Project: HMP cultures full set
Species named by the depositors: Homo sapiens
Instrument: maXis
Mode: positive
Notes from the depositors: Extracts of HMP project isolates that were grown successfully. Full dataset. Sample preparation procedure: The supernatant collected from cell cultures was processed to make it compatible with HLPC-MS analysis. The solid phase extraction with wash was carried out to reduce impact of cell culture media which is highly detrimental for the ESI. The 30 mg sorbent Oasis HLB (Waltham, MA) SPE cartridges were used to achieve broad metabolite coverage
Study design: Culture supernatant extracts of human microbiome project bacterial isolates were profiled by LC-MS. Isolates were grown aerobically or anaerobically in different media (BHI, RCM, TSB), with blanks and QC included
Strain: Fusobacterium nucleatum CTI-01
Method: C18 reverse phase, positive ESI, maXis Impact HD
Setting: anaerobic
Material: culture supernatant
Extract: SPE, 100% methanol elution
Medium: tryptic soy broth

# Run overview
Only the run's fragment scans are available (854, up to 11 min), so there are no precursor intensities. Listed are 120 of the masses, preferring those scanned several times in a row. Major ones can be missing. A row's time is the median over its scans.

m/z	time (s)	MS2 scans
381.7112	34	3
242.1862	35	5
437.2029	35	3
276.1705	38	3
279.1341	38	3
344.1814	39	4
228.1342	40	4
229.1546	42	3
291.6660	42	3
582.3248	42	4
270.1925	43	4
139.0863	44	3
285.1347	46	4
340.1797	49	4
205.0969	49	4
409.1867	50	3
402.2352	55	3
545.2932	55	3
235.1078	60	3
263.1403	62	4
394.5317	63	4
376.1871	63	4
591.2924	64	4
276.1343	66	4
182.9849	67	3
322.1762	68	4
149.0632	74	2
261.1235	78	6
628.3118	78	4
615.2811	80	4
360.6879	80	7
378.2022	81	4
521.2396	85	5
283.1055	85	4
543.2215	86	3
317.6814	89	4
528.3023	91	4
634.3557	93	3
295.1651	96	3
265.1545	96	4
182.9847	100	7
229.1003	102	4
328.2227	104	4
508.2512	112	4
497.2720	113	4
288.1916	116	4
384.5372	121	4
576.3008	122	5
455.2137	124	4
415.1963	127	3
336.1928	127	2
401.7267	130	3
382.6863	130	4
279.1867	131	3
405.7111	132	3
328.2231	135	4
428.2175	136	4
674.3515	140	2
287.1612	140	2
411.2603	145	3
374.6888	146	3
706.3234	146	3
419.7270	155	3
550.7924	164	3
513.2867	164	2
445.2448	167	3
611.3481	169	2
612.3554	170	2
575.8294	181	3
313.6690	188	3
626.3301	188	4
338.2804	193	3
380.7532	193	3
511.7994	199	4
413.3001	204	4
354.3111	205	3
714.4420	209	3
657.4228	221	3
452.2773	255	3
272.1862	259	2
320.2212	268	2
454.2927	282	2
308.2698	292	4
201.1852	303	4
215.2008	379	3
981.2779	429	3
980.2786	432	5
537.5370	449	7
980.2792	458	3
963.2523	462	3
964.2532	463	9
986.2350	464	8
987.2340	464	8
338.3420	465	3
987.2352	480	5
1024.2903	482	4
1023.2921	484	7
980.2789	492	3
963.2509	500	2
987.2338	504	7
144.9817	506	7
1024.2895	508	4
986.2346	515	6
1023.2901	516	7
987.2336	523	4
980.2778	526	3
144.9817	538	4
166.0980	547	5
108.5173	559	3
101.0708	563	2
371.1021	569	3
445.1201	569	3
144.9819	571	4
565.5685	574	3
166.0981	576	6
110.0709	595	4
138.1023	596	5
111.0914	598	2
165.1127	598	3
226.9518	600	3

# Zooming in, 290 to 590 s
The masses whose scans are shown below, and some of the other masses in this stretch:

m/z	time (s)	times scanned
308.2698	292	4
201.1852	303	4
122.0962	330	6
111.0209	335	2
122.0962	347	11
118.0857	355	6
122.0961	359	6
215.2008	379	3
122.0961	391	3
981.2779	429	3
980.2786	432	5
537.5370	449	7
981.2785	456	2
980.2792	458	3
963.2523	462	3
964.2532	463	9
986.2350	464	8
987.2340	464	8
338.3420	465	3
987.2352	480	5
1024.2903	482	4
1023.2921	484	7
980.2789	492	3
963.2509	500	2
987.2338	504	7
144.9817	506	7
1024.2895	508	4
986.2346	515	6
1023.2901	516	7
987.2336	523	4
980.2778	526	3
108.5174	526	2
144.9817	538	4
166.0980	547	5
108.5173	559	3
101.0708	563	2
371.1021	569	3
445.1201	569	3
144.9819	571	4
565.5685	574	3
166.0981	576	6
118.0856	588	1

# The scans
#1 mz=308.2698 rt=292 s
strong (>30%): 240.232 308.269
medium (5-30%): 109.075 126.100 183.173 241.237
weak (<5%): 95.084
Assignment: Likely formula C18H33N3O ([M+H]+, ion C18H34N3O+). (p = 0.96). Likely class: Fatty Acyls.
Ranked candidates for C18H33N3O [M+H]+:
CCCCCCCCCCCC(=O)NCCCn1cccn1 (in silico) (15%)
N-(3-imidazol-1-ylpropyl)dodecanamide, CCCCCCCCCCCC(=O)NCCCn1ccnc1 (3%)
none of these (82%)
Annotated peaks:
95.084: C7H11+
109.075: C6H9N2+
240.232: C15H30NO+ (loss of C3H4N2)
308.269: C18H34N3O+ precursor

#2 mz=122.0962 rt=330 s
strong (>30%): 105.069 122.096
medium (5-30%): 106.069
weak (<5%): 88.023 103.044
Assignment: The ion is C8H12N+. A better scan would help confirm this. (p = 0.98).
Annotated peaks:
105.069: C8H9+ (loss of NH3)
122.096: C8H12N+ precursor

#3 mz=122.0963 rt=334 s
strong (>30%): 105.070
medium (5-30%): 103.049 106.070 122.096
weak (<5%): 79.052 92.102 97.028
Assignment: The ion is C8H12N+. A better scan would help confirm this. (p = 0.94).
Annotated peaks:
105.070: C8H9+ (loss of NH3)
122.096: C8H12N+ precursor

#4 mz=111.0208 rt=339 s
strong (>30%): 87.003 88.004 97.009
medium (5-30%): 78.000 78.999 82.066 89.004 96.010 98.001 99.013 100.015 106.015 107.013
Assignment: Ion formula probably C2H8O3P+. A better scan would help confirm this. Some main peaks are unassigned, so the spectrum may be mixed.

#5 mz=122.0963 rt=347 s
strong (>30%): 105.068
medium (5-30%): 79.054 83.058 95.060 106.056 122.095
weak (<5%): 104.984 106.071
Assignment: Ion formula probably C8H12N+. A better scan would help confirm this.

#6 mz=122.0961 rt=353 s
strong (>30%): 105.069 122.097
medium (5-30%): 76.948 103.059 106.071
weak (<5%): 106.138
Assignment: The ion is C8H12N+. A better scan would help confirm this. (p = 0.97).
Annotated peaks:
105.069: C8H9+ (loss of NH3)
122.097: C8H12N+ precursor

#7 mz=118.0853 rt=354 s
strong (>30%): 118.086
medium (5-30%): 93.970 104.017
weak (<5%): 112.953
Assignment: Ion formula probably C5H12NO2+. A better scan would help confirm this.

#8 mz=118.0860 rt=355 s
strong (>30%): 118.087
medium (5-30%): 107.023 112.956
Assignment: Ion formula probably C5H12NO2+. A better scan would help confirm this.

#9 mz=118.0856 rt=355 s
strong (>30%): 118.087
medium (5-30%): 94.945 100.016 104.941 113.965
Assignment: Ion formula probably C5H12NO2+.

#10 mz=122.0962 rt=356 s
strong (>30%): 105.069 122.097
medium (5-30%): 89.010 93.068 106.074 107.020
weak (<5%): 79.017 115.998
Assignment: The ion is C8H12N+. (p = 0.97). Likely class: Benzene and substituted derivatives. A better scan would help confirm this.
Annotated peaks:
105.069: C8H9+ (loss of NH3)
122.097: C8H12N+ precursor

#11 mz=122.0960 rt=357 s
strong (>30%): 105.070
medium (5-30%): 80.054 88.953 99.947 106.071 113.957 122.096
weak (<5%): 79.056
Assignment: The ion is C8H12N+. A better scan would help confirm this. (p = 0.92).
Annotated peaks:
105.070: C8H9+ (loss of NH3)
122.096: C8H12N+ precursor

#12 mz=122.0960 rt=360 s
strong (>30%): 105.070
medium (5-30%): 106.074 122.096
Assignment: The ion is C8H12N+. (p = 0.98). Likely class: Benzene and substituted derivatives. A better scan would help confirm this.
Annotated peaks:
105.070: C8H9+ (loss of NH3)
122.096: C8H12N+ precursor

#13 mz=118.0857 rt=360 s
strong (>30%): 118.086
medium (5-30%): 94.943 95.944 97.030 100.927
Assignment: Ion formula probably C5H12NO2+.

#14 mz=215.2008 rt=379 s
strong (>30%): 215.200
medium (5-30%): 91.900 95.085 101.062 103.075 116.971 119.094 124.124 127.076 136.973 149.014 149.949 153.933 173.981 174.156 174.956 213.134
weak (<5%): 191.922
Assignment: Ion formula probably C13H27O2+.

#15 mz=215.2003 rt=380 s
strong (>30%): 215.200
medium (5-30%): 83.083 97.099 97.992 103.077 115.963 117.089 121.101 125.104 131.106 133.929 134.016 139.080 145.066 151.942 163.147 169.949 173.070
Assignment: Likely formula C13H26O2 ([M+H]+, ion C13H27O2+).

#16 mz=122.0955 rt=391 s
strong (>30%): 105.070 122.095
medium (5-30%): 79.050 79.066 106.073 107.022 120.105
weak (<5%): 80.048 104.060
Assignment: The ion is C8H12N+. A better scan would help confirm this. (p = 0.93).
Annotated peaks:
105.070: C8H9+ (loss of NH3)
122.095: C8H12N+ precursor

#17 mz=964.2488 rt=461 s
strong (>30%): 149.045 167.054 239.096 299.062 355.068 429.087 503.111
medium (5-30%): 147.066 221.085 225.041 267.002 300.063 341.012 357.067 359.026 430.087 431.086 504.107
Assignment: Reads as siloxane background ion. (p = 0.95)

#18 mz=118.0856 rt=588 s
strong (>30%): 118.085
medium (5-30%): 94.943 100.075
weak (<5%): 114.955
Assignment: The ion is C5H12NO2+. (p = 0.95).
Annotated peaks:
100.075: C5H10NO+ (loss of H2O)
118.085: C5H12NO2+ precursor

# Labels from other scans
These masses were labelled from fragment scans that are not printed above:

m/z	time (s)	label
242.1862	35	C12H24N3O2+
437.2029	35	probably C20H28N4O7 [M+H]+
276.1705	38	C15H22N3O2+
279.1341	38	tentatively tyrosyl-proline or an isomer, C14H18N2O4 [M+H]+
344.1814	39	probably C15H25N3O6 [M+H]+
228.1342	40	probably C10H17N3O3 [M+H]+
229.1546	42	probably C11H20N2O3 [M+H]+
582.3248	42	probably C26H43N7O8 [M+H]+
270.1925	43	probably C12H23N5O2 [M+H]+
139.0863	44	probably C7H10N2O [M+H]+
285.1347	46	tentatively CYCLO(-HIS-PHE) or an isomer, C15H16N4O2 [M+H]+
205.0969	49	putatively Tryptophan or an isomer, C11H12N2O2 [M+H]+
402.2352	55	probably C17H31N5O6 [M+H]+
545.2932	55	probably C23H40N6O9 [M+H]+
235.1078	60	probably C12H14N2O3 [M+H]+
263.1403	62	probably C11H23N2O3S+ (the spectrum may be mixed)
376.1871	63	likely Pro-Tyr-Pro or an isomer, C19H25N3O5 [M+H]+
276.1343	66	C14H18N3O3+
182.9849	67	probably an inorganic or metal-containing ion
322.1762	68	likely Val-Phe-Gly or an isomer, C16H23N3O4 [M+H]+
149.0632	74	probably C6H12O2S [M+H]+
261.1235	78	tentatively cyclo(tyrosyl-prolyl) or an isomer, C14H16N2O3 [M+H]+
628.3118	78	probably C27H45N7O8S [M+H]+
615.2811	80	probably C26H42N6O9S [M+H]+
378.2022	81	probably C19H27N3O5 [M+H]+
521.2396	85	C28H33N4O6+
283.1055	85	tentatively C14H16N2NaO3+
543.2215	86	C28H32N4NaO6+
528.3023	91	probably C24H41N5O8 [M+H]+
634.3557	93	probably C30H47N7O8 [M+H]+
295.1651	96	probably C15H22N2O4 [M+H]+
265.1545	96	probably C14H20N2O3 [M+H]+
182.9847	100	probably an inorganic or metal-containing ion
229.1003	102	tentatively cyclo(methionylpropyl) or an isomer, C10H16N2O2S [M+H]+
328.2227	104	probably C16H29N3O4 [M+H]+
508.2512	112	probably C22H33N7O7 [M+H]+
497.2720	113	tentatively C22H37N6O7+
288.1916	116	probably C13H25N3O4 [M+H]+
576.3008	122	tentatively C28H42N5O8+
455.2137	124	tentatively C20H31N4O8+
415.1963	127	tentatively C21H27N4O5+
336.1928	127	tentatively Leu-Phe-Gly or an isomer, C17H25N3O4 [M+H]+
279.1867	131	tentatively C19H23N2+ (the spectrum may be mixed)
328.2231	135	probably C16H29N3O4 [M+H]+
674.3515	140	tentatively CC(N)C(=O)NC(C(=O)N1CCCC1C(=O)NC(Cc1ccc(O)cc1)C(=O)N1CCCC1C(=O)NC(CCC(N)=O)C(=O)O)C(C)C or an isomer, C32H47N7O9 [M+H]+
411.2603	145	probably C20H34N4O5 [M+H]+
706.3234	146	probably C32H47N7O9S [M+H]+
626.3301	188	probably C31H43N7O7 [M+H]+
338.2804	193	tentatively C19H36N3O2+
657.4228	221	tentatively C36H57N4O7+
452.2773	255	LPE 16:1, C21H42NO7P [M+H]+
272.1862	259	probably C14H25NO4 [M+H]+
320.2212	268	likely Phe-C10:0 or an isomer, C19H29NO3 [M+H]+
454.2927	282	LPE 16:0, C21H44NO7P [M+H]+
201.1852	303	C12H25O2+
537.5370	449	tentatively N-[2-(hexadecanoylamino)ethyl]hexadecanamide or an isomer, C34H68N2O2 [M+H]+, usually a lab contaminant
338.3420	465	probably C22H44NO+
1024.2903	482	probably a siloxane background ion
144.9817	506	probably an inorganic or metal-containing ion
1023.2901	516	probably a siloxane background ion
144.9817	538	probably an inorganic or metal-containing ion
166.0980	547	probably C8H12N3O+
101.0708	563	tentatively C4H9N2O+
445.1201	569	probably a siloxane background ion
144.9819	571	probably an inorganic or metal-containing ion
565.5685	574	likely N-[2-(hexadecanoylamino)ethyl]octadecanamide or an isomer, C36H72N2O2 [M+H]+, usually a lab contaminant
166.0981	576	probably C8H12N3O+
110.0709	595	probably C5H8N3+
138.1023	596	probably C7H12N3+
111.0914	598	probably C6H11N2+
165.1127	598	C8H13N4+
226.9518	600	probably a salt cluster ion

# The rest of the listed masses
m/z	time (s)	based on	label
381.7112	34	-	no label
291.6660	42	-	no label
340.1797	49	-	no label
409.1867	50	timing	probably [2M+H]+ of the molecule that gives 205.0969 (putatively Tryptophan or an isomer)
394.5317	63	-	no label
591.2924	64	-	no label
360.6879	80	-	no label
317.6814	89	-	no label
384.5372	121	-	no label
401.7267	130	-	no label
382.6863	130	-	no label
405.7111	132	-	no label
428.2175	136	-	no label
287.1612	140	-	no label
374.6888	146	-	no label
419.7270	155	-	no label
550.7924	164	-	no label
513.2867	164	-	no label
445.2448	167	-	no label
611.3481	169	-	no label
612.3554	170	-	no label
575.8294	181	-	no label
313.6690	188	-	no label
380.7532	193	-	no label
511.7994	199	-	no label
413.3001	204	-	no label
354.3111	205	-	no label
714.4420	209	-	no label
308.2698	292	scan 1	probably C18H33N3O [M+H]+
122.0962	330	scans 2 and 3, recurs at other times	probably C8H12N+ (perhaps background, or a peak's tail)
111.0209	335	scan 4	tentatively C2H8O3P+ (the spectrum may be mixed)
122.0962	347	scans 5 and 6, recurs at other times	tentatively C8H12N+ (perhaps background, or a peak's tail)
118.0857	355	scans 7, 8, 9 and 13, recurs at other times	tentatively C5H12NO2+ (perhaps background, or a peak's tail)
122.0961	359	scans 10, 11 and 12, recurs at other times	probably C8H12N+ (perhaps background, or a peak's tail)
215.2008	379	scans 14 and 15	probably C13H26O2 [M+H]+
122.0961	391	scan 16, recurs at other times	probably C8H12N+ (perhaps background, or a peak's tail)
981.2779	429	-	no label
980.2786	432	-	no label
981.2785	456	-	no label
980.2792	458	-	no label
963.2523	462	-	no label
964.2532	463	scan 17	probably a siloxane background ion
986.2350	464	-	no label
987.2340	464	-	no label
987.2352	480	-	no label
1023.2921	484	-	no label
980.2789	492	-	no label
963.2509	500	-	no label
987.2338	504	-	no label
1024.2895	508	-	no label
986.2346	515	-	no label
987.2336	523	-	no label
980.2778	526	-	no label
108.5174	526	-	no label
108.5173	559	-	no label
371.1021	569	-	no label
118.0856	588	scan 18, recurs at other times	C5H12NO2+ (perhaps background, or a peak's tail)

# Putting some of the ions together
- At 49 s, 2 masses probably come from one molecule, putatively Tryptophan or an isomer (C11H12N2O2): 205.0969 [M+H]+ and 409.1867 [2M+H]+.